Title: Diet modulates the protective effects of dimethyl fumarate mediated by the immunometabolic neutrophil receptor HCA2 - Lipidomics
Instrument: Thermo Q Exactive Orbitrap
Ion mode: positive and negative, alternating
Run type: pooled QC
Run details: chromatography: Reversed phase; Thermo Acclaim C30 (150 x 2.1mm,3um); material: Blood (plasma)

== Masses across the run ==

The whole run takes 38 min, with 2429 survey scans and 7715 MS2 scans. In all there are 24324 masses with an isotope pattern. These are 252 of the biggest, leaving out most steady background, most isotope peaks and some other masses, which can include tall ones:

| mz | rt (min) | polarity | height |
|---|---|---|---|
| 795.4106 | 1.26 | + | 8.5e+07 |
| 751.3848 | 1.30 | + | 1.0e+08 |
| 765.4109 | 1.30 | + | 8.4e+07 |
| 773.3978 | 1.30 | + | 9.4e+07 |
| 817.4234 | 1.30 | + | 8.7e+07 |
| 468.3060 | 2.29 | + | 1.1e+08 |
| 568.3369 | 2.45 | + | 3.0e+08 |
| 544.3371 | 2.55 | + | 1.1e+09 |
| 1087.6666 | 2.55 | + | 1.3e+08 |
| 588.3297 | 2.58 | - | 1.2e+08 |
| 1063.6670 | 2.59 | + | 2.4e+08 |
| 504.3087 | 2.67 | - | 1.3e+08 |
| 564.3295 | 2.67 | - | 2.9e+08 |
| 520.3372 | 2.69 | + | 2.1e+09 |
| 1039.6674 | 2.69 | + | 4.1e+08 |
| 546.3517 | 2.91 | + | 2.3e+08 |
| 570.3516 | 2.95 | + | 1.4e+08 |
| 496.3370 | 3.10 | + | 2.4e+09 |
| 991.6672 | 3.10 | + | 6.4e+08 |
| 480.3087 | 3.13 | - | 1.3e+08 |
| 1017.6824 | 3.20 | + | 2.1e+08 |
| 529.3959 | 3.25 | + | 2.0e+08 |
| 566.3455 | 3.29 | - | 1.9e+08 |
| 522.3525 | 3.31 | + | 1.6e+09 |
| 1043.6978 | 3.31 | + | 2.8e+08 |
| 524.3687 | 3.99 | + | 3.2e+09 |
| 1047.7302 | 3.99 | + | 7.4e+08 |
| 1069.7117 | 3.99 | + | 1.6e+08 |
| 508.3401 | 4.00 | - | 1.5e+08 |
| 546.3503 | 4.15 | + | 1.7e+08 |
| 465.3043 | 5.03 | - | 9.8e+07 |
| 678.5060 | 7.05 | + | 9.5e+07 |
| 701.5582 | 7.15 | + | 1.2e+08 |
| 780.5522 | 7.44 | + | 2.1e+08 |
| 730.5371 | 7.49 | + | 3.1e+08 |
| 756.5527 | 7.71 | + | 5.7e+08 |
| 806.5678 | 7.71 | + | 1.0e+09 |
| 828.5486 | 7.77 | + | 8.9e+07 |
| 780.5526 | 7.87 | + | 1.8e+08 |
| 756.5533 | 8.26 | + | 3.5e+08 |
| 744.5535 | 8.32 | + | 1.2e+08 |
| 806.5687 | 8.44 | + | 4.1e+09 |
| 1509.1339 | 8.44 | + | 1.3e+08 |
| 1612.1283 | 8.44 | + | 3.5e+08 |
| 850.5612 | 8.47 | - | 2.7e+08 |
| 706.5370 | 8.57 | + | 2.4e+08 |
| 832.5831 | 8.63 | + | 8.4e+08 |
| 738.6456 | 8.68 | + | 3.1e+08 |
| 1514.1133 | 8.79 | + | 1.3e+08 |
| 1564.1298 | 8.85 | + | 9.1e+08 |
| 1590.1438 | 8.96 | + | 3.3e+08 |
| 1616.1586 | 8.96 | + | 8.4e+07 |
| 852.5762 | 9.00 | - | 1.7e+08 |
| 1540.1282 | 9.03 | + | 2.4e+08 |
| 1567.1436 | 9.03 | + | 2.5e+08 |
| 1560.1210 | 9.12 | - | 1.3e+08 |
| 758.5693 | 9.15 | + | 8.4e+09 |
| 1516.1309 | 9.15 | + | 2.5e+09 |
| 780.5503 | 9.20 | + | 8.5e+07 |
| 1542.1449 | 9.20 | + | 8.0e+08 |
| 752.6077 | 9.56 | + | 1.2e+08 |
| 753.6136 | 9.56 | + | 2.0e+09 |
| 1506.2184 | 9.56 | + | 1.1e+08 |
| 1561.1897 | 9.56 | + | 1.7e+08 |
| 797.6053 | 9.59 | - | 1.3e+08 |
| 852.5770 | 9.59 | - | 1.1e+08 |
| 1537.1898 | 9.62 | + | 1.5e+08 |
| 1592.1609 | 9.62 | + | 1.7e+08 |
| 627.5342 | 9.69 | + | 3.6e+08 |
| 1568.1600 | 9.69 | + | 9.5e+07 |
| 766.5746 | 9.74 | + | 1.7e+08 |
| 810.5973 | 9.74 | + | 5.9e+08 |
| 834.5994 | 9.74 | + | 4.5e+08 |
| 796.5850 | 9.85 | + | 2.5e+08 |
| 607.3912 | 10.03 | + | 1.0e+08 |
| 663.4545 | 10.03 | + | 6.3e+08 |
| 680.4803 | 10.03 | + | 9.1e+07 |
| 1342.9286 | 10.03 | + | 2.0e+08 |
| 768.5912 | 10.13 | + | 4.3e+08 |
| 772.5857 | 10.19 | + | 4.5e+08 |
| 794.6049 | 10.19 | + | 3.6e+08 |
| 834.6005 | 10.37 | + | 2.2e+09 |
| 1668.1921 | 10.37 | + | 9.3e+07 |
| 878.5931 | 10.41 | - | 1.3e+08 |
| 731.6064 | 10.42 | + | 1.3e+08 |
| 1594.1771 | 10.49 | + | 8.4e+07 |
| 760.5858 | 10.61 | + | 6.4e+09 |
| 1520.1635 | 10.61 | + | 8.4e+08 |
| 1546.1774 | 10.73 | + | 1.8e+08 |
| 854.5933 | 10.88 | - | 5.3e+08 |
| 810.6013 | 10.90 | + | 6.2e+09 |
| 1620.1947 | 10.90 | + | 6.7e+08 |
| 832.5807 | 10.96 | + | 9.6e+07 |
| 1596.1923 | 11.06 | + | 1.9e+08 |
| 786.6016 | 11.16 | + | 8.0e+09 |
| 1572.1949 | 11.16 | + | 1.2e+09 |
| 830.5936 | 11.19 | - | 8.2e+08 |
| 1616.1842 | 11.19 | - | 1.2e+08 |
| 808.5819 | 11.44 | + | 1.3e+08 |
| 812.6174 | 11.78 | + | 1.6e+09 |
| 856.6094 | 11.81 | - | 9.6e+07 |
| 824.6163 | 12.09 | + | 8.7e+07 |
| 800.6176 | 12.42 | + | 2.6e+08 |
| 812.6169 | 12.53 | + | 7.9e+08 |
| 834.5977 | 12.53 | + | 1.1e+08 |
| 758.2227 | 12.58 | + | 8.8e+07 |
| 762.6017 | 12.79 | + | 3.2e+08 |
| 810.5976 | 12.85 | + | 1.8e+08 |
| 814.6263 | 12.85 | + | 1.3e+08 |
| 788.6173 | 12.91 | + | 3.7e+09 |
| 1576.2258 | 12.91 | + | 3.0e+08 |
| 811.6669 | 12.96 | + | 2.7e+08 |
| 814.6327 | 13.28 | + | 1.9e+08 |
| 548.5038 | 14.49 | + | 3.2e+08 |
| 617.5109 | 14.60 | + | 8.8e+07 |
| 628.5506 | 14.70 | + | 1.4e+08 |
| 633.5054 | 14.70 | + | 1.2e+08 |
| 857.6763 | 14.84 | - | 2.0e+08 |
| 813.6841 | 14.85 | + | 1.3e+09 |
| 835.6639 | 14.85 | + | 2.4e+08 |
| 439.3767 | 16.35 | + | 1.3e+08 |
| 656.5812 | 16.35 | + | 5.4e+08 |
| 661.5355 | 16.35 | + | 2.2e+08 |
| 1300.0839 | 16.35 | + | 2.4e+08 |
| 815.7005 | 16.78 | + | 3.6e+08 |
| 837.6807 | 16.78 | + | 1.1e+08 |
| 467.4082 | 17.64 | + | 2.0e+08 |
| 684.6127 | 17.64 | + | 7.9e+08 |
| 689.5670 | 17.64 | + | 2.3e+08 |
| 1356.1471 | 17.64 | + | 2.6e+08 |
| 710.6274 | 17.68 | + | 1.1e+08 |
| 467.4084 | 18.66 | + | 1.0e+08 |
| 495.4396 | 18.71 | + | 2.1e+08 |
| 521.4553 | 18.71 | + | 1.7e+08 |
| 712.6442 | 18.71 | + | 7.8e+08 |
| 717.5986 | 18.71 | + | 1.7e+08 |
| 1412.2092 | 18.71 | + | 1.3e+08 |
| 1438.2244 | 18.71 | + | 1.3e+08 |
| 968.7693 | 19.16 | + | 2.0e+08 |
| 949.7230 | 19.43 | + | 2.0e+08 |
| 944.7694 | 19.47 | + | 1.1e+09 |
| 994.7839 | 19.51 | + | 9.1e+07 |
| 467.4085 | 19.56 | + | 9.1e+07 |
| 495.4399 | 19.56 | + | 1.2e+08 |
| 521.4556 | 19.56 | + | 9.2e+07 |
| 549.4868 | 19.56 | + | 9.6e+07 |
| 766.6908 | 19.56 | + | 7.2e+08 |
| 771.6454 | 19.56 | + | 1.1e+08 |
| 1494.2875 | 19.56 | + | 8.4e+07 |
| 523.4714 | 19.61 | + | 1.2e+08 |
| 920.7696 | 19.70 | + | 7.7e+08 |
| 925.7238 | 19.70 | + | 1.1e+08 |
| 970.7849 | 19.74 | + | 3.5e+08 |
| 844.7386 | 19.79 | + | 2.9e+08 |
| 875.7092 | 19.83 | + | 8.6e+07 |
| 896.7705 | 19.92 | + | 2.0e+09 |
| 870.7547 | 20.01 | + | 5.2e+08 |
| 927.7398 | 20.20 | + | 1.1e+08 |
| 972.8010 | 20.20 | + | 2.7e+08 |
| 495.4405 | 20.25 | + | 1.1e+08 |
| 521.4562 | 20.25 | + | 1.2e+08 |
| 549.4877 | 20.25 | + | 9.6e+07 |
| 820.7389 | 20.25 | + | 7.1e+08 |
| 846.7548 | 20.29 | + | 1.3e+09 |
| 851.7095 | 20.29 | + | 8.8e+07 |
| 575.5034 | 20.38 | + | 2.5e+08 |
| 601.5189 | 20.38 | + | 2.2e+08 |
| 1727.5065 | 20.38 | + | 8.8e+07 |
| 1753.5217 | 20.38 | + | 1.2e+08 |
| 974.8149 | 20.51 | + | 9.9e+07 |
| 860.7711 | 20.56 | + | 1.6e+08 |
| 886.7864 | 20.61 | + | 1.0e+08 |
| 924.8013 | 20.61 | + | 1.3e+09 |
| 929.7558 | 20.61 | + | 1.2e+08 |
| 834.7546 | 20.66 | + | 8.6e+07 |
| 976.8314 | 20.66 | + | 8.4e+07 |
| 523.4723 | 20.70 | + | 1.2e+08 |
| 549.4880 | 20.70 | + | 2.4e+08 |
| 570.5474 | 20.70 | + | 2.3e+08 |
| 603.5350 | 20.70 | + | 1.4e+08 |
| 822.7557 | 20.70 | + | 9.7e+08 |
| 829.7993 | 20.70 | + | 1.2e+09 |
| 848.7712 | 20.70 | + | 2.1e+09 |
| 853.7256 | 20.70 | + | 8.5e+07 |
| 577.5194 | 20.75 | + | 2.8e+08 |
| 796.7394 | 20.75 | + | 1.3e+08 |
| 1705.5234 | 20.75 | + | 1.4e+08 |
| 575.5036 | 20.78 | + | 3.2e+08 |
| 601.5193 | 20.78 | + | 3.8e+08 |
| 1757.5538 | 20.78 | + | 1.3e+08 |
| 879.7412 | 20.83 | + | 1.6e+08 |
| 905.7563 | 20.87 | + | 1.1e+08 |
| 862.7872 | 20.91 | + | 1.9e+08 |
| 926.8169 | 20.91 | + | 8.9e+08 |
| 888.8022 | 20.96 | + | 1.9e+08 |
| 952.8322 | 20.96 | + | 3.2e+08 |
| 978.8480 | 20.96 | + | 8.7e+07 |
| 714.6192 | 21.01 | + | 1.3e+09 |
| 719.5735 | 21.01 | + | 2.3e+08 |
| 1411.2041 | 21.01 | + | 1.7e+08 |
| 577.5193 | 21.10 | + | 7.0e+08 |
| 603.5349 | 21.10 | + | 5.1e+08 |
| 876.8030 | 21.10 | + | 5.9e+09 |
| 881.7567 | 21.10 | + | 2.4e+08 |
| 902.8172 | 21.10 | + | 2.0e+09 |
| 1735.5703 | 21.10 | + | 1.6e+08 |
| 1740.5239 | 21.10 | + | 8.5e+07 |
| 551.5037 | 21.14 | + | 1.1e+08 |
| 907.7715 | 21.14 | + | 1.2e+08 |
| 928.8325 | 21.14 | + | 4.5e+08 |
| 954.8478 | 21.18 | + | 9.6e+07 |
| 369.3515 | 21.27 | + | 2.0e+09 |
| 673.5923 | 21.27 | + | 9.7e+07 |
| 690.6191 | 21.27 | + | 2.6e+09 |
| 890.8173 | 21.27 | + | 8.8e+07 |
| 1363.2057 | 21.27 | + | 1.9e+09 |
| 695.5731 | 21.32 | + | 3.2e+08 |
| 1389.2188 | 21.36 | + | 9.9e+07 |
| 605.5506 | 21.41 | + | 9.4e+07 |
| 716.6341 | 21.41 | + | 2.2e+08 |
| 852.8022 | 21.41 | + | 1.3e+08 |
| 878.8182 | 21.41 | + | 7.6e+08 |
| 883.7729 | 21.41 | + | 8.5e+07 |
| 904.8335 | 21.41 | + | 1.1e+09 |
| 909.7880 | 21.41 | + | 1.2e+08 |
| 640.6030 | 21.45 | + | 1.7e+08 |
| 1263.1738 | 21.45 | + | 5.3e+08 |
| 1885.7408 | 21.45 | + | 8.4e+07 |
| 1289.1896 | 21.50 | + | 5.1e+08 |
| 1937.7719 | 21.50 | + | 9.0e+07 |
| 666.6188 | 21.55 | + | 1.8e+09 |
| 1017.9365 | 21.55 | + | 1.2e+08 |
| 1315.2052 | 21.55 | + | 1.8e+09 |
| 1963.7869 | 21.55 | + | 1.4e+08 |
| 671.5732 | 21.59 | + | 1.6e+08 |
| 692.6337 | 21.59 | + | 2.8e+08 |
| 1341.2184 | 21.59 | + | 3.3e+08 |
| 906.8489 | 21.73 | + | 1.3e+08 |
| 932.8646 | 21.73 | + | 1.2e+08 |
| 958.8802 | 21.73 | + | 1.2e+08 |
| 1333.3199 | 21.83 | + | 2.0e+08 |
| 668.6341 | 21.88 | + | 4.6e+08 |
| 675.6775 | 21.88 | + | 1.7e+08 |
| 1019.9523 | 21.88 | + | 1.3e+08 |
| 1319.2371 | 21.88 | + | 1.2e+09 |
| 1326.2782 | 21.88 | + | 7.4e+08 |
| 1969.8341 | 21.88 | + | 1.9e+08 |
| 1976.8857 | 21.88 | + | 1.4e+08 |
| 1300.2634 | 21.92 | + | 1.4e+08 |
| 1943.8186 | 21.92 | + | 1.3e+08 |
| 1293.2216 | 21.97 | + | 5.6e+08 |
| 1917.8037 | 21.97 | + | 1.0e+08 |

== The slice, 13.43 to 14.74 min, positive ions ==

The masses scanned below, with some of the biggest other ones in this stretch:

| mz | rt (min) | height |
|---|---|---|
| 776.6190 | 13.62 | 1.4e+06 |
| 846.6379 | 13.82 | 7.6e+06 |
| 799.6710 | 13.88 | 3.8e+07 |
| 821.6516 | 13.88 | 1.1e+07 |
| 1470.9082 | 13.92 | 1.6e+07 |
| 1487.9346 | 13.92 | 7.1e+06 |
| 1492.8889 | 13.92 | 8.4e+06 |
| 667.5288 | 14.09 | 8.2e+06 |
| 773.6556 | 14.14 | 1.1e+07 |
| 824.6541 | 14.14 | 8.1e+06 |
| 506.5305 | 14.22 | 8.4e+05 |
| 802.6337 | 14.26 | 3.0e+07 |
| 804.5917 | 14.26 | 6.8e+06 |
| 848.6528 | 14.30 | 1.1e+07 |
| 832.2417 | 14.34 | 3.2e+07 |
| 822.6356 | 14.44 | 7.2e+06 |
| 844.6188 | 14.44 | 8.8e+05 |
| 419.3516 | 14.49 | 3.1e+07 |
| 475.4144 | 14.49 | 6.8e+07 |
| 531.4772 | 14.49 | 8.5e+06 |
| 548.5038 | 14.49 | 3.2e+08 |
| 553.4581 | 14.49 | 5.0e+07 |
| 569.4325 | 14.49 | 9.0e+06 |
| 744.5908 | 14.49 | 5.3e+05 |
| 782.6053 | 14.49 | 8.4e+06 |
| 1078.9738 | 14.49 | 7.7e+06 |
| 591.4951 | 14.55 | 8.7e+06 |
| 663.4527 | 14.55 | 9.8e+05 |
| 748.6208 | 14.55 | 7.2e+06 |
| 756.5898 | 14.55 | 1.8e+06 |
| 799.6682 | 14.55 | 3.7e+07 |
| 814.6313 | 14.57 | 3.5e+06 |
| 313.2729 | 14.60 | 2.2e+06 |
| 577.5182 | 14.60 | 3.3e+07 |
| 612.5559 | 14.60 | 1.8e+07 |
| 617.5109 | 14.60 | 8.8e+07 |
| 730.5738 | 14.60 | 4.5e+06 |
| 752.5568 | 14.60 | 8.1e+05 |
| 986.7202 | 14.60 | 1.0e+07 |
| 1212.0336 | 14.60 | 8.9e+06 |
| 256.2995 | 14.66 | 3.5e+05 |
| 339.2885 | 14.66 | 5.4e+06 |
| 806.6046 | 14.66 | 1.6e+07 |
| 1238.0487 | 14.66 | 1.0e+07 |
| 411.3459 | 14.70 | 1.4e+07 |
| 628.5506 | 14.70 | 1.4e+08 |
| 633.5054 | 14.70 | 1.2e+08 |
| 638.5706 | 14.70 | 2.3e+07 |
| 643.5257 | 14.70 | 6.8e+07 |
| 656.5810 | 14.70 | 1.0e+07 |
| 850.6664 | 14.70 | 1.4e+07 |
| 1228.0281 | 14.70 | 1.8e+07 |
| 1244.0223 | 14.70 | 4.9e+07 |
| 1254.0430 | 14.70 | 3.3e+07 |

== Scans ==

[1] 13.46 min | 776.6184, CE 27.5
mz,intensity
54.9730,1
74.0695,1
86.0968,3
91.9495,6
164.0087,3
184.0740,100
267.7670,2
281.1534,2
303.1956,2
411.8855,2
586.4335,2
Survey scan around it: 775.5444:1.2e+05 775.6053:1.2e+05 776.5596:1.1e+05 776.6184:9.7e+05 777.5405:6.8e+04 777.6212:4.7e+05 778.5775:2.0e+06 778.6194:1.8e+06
Lipid: PC 35:0 (C43H86NO8P, [M+H]+).
Peaks: 184.0740 = C5H15NO4P+

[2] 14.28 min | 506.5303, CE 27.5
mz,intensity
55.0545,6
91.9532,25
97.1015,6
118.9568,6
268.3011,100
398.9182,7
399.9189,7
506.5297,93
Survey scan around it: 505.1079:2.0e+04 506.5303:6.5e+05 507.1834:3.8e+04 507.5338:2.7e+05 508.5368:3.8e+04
Likely formula C34H67NO ([M+H]+, ion C34H68NO+). (p = 0.93). Class: Fatty Acyls.
Possible structures for C34H67NO [M+H]+ (probability): 50% N-[(Z)-octadec-9-enyl]hexadecanamide, CCCCCCCCC=CCCCCCCCCNC(=O)CCCCCCCCCCCCCCC | 50% not listed
Peaks: 55.0545 = C4H7+ | 97.1015 = C7H13+ | 268.3011 = C18H38N+ | 506.5297 = precursor

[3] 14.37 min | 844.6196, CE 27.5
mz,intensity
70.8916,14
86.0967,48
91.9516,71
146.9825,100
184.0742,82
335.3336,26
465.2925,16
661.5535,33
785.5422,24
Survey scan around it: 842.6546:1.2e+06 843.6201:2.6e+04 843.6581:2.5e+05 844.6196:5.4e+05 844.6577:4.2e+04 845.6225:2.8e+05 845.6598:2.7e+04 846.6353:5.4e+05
[M+Na]+ of PC O-40:5, C48H88NO7P. (p = 0.90).
Peaks: 86.0967 = C5H12N+ | 146.9825 = C2H5NaO4P+ | 335.3336 = C23H43O+

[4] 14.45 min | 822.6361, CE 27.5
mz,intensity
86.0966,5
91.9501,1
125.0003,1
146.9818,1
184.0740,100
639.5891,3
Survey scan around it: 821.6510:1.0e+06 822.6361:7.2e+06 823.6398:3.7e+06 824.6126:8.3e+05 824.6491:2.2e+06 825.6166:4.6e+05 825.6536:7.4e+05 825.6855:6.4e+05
Elutes with scan 3, and together they fit one molecule, C48H88NO7P, as [M+Na]+ there and [M+H]+ here. ether phosphatidylcholine; PC O-40:5; C48H88NO7P; [M+H]+.
Peaks: 86.0966 = C5H12N+ | 184.0740 = C5H15NO4P+

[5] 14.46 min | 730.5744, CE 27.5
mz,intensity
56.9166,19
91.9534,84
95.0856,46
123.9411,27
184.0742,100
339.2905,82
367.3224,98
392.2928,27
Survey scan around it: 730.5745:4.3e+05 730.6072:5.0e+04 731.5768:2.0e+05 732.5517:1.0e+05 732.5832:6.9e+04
Ion formula C41H81NO7P+; adduct and structure open. (p = 0.99). Class: Glycerophospholipids.
Peaks: 95.0856 = C7H11+ | 184.0742 = C5H15NO4P+ | 339.2905 = C21H39O3+ | 367.3224 = C23H43O3+ | 392.2928 = C20H43NO4P+

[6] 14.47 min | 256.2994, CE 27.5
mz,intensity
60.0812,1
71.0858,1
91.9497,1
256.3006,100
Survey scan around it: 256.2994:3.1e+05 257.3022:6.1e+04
Ion formula C17H38N+; adduct and structure open. (p = 0.99). Class: Organonitrogen compounds.
Peaks: 60.0812 = C3H10N+ | 71.0858 = C5H11+ | 256.3006 = precursor

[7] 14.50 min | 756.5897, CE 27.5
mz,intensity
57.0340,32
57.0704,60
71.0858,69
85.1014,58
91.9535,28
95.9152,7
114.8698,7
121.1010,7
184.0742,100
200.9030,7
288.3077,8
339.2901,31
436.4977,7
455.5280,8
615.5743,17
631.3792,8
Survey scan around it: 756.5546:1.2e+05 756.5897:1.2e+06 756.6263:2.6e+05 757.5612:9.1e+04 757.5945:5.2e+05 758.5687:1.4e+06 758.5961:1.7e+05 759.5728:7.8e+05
Ion formula C43H83NO7P+; adduct and structure open. (p = 0.97). Class: Glycerophospholipids.
Peaks: 57.0340 = C3H5O+ | 57.0704 = C4H9+ | 71.0858 = C5H11+ | 85.1014 = C6H13+ | 121.1010 = C9H13+ | 184.0742 = C5H15NO4P+ | 339.2901 = C21H39O3+ | 615.5743 = C41H75O3+

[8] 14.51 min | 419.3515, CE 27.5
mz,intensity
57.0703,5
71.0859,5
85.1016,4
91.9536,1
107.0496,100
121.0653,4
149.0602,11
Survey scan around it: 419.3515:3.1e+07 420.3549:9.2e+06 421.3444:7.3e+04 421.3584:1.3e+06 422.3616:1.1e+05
Ion formula C27H47O3+; adduct and structure open. (p = 1.00). Class: Fatty Acyls.
Peaks: 57.0703 = C4H9+ | 71.0859 = C5H11+ | 85.1016 = C6H13+ | 107.0496 = C7H7O+ | 121.0653 = C8H9O+ | 149.0602 = C9H9O2+

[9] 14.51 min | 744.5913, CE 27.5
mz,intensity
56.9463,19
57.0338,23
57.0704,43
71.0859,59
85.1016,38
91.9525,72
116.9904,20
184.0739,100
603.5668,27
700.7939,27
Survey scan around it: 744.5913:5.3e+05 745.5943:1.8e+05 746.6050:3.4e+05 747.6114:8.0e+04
Ion formula C42H83NO7P+; adduct and structure open. (p = 0.98). Class: Glycerophospholipids.
Peaks: 57.0338 = C3H5O+ | 57.0704 = C4H9+ | 71.0859 = C5H11+ | 85.1016 = C6H13+ | 184.0739 = C5H15NO4P+

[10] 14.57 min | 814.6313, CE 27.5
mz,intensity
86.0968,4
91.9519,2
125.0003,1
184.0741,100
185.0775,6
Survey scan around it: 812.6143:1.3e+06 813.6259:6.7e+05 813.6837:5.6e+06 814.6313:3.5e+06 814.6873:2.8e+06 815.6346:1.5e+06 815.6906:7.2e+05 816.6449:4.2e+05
[M+H]+ of PC 38:2, C46H88NO8P (rule-based lipid annotation).
Peaks: 184.0741 = C5H15NO4P+

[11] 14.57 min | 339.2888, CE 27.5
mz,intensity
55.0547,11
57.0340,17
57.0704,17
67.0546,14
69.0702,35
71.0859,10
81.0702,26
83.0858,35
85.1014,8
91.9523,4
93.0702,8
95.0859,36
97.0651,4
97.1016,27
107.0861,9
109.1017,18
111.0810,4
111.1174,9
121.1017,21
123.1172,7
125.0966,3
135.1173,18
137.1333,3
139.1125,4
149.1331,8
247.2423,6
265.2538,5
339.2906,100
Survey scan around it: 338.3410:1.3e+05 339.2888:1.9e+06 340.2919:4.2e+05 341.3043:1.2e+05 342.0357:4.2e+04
Ion formula C21H39O3+; adduct and structure open. (p = 1.00). Class: Glycerolipids.
Peaks: 55.0547 = C4H7+ | 57.0340 = C3H5O+ | 57.0704 = C4H9+ | 67.0546 = C5H7+ | 69.0702 = C5H9+ | 71.0859 = C5H11+ | 81.0702 = C6H9+ | 83.0858 = C6H11+ | 85.1014 = C6H13+ | 93.0702 = C7H9+ | 95.0859 = C7H11+ | 97.0651 = C6H9O+ | 97.1016 = C7H13+ | 107.0861 = C8H11+ | 109.1017 = C8H13+ | 111.0810 = C7H11O+ | 111.1174 = C8H15+ | 121.1017 = C9H13+ | 123.1172 = C9H15+ | 125.0966 = C8H13O+ | 135.1173 = C10H15+ | 137.1333 = C10H17+ | 139.1125 = C9H15O+ | 149.1331 = C11H17+ | 247.2423 = C18H31+ (loss of C3H8O3) | 265.2538 = C18H33O+ (loss of C3H6O2) | 339.2906 = precursor

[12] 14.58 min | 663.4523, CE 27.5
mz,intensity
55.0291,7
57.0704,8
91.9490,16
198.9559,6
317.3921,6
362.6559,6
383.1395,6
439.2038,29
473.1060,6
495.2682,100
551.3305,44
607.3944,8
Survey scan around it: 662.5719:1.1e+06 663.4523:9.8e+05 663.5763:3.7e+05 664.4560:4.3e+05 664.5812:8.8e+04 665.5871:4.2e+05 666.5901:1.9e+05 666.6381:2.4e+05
[M+H]+, C42H63O4P, CC(C)(C)c1ccc(OP(=O)(Oc2ccc(C(C)(C)C)cc2C(C)(C)C)Oc2ccc(C(C)(C)C)cc2C(C)(C)C)c(C(C)(C)C)c1, Tris(2,4-di-tert-butylphenyl)phosphate [level 2]. (Organic acids and derivatives > Organic phosphoric acids and derivatives).
Peaks: 383.1395 = C22H24O4P+ | 439.2038 = C26H32O4P+ | 495.2682 = C30H40O4P+ | 551.3305 = C34H48O4P+ | 607.3944 = C38H56O4P+ (loss of C4H8)

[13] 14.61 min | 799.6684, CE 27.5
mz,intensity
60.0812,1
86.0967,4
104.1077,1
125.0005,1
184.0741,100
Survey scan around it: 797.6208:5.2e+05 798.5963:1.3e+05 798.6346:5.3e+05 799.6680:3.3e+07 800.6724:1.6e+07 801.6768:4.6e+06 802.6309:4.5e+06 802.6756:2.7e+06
[M+H]+ of SM 41:2;O2, C46H91N2O6P (rule-based lipid annotation).
Peaks: 86.0967 = C5H12N+ | 184.0741 = C5H15NO4P+

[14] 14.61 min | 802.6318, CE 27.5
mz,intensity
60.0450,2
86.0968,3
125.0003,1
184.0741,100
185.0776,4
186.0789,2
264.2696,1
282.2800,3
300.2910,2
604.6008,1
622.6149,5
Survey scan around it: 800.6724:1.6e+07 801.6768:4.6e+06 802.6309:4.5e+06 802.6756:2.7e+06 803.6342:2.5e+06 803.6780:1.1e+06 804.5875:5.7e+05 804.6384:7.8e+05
Fragments are those of a phosphatidylcholine. Mass fits PC 37:1, C45H88NO8P, as [M+H]+.
Peaks: 184.0741 = C5H15NO4P+ | 622.6149 = C40H80NO3+

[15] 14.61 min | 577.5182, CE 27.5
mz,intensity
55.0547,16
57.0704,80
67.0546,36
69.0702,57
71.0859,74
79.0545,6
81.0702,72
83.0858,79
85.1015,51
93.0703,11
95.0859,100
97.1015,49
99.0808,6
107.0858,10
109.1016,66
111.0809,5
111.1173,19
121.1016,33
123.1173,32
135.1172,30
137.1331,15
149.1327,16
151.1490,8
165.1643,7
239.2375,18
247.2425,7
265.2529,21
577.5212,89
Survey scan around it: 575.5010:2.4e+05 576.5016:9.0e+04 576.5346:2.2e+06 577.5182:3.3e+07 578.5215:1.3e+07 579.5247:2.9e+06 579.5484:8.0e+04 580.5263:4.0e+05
Ion formula C37H69O4+; adduct and structure open. (p = 1.00). Class: Glycerolipids.
Peaks: 55.0547 = C4H7+ | 57.0704 = C4H9+ | 67.0546 = C5H7+ | 69.0702 = C5H9+ | 71.0859 = C5H11+ | 79.0545 = C6H7+ | 81.0702 = C6H9+ | 83.0858 = C6H11+ | 85.1015 = C6H13+ | 93.0703 = C7H9+ | 95.0859 = C7H11+ | 97.1015 = C7H13+ | 99.0808 = C6H11O+ | 107.0858 = C8H11+ | 109.1016 = C8H13+ | 111.0809 = C7H11O+ | 111.1173 = C8H15+ | 121.1016 = C9H13+ | 123.1173 = C9H15+ | 135.1172 = C10H15+ | 137.1331 = C10H17+ | 149.1327 = C11H17+ | 151.1490 = C11H19+ | 165.1643 = C12H21+ | 239.2375 = C16H31O+ | 247.2425 = C18H31+ | 265.2529 = C18H33O+ | 577.5212 = precursor

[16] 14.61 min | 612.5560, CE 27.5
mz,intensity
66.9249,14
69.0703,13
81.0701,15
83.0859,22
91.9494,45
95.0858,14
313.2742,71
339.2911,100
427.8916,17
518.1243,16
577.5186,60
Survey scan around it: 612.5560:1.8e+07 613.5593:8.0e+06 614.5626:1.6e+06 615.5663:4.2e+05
[M+NH4]+ of DG 16:0_18:1, C37H70O5 (rule-based lipid annotation).
Peaks: 69.0703 = C5H9+ | 81.0701 = C6H9+ | 83.0859 = C6H11+ | 95.0858 = C7H11+ | 313.2742 = C19H37O3+ | 339.2911 = C21H39O3+ | 577.5186 = C37H69O4+ (loss of H2O + NH3)

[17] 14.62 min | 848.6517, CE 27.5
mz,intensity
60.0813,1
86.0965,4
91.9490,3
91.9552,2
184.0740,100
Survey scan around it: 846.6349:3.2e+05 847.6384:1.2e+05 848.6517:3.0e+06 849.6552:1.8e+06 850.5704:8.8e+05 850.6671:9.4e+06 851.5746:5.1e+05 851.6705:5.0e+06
Level 3: PC O-42:6 | C50H90NO7P | [M+H]+.
Peaks: 86.0965 = C5H12N+ | 184.0740 = C5H15NO4P+

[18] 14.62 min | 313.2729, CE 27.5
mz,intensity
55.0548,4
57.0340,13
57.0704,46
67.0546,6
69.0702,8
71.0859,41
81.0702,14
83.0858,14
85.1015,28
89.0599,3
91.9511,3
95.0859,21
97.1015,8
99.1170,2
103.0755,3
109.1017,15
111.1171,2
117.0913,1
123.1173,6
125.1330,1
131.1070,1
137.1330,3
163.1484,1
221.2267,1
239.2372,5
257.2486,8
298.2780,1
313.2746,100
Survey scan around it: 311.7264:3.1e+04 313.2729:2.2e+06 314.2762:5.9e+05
Ion formula C19H37O3+; adduct and structure open. (p = 1.00). Class: Glycerolipids.
Peaks: 55.0548 = C4H7+ | 57.0340 = C3H5O+ | 57.0704 = C4H9+ | 67.0546 = C5H7+ | 69.0702 = C5H9+ | 71.0859 = C5H11+ | 81.0702 = C6H9+ | 83.0858 = C6H11+ | 85.1015 = C6H13+ | 95.0859 = C7H11+ | 97.1015 = C7H13+ | 103.0755 = C5H11O2+ | 109.1017 = C8H13+ | 111.1171 = C8H15+ | 123.1173 = C9H15+ | 137.1330 = C10H17+ | 239.2372 = C16H31O+ (loss of C3H6O2) | 257.2486 = C16H33O2+ (loss of C3H4O) | 313.2746 = precursor

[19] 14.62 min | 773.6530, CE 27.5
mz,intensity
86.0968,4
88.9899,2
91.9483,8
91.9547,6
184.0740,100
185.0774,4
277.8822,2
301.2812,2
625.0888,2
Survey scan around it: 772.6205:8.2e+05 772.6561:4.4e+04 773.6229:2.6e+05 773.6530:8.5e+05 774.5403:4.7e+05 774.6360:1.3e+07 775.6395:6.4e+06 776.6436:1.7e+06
Lipid: SM 39:1;O2 (C44H89N2O6P, [M+H]+).
Peaks: 86.0968 = C5H12N+ | 184.0740 = C5H15NO4P+

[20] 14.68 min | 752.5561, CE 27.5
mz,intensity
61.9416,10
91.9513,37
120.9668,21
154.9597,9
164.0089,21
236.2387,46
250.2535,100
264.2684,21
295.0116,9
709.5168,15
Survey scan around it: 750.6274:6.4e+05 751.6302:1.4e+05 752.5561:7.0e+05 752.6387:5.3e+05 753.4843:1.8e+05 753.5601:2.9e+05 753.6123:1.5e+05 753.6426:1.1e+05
Probably PE O-36:2, C41H80NO7P, as [M+Na]+. This scan alone may not settle the call. (p = 0.71).
Peaks: 164.0089 = C2H8NNaO4P+ | 236.2387 = C16H30N+ | 250.2535 = C17H32N+ | 709.5168 = C39H75NaO7P+ (loss of C2H5N)

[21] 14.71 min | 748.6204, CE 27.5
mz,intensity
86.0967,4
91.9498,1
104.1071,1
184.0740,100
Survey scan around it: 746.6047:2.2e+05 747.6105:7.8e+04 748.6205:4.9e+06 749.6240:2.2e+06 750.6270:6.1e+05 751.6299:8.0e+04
[M+H]+ of PC O-34:0, C42H86NO7P. (p = 0.97).
Peaks: 184.0740 = C5H15NO4P+

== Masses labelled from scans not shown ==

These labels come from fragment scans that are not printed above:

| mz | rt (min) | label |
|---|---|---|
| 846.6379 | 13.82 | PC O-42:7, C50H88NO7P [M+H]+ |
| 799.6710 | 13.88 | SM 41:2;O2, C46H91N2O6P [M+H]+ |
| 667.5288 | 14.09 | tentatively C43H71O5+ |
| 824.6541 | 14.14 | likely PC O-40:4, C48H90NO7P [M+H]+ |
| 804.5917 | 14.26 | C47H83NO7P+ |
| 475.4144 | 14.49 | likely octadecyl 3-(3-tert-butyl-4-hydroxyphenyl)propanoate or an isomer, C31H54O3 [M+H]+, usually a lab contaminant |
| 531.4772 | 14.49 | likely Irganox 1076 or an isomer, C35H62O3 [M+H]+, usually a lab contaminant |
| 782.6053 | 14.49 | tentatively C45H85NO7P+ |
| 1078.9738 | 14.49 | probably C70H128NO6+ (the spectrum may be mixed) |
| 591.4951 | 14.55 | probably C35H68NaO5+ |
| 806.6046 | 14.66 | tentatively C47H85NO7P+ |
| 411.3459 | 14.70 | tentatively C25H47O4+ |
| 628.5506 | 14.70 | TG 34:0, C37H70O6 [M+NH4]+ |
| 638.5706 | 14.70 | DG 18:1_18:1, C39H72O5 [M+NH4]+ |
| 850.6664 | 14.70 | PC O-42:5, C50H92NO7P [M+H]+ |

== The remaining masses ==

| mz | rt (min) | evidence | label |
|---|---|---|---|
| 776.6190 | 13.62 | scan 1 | PC 35:0, C43H86NO8P [M+H]+ |
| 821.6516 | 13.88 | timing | probably [M+Na]+ of the molecule that gives 799.6710 (SM 41:2;O2) |
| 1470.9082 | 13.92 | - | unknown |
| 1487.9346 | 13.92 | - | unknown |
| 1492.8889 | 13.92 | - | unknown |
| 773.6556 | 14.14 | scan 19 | SM 39:1;O2, C44H89N2O6P [M+H]+ |
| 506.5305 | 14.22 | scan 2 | probably C34H67NO [M+H]+ |
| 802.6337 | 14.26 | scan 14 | PC 37:1, C45H88NO8P [M+H]+ |
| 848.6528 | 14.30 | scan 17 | PC O-42:6, C50H90NO7P [M+H]+ |
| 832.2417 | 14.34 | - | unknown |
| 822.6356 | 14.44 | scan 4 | PC O-40:5, C48H88NO7P [M+H]+ |
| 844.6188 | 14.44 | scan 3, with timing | probably [M+Na]+ of the molecule that gives 822.6356 (PC O-40:5) |
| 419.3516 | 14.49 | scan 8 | C27H47O3+ |
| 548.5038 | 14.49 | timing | probably [M+NH4]+ of the molecule that gives 531.4772 (likely Irganox 1076 or an isomer), usually a lab contaminant |
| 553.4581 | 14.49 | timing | probably [M+Na]+ of the molecule that gives 531.4772 (likely Irganox 1076 or an isomer), usually a lab contaminant |
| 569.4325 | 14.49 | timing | probably [M+K]+ of the molecule that gives 531.4772 (likely Irganox 1076 or an isomer), usually a lab contaminant |
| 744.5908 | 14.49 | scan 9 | C42H83NO7P+ |
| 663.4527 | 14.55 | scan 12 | putatively Tris(2,4-di-tert-butylphenyl)phosphate, C42H63O4P [M+H]+, usually a lab contaminant |
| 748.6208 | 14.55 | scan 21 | PC O-34:0, C42H86NO7P [M+H]+ |
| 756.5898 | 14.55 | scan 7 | C43H83NO7P+ |
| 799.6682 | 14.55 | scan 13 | SM 41:2;O2, C46H91N2O6P [M+H]+ |
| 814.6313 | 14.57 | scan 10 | PC 38:2, C46H88NO8P [M+H]+ |
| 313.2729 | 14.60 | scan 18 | C19H37O3+ |
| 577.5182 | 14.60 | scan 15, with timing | C37H69O4+, probably an in-source fragment of the molecule that gives 612.5559 (DG 16:0_18:1) |
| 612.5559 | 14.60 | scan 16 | DG 16:0_18:1, C37H70O5 [M+NH4]+ |
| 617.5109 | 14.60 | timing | probably [M+Na]+ of the molecule that gives 612.5559 (DG 16:0_18:1) |
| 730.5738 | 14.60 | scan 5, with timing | probably [M+H]+ of the molecule that gives 752.5568 (likely PE O-36:2) |
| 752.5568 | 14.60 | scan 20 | likely PE O-36:2, C41H80NO7P [M+Na]+ |
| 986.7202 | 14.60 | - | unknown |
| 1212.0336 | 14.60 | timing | probably [2M+Na]+ of the molecule that gives 612.5559 (DG 16:0_18:1) |
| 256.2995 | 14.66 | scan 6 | C17H38N+ |
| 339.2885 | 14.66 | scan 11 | C21H39O3+ |
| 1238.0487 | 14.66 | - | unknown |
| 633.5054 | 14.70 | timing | probably [M+Na]+ of the molecule that gives 628.5506 (TG 34:0) |
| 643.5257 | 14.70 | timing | probably [M+Na]+ of the molecule that gives 638.5706 (DG 18:1_18:1) |
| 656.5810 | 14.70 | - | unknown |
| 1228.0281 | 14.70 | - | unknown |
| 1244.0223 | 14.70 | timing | probably [2M+Na]+ of the molecule that gives 628.5506 (TG 34:0) |
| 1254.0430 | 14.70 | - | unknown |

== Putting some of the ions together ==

- At 13.88 min, 2 masses probably come from one molecule, SM 41:2;O2 (C46H91N2O6P): 799.6710 [M+H]+ and 821.6516 [M+Na]+.
- At 14.44 min, 2 masses probably come from one molecule, PC O-40:5 (C48H88NO7P): 822.6356 [M+H]+ and 844.6188 [M+Na]+.
- At 14.49 min, 4 masses probably come from one molecule, likely Irganox 1076 or an isomer (C35H62O3), usually a lab contaminant: 531.4772 [M+H]+, 553.4581 [M+Na]+, 548.5038 [M+NH4]+ and 569.4325 [M+K]+.
- At 14.60 min, 4 masses probably come from one molecule, DG 16:0_18:1 (C37H70O5): 612.5559 [M+NH4]+, 617.5109 [M+Na]+, 1212.0336 [2M+Na]+ and 577.5182 fragment.
- At 14.60 min, 2 masses probably come from one molecule, likely PE O-36:2 (C41H80NO7P): 752.5568 [M+Na]+ and 730.5738 [M+H]+.
- At 14.70 min, 3 masses probably come from one molecule, TG 34:0 (C37H70O6): 628.5506 [M+NH4]+, 633.5054 [M+Na]+ and 1244.0223 [2M+Na]+.
- At 14.70 min, 2 masses probably come from one molecule, DG 18:1_18:1 (C39H72O5): 638.5706 [M+NH4]+ and 643.5257 [M+Na]+.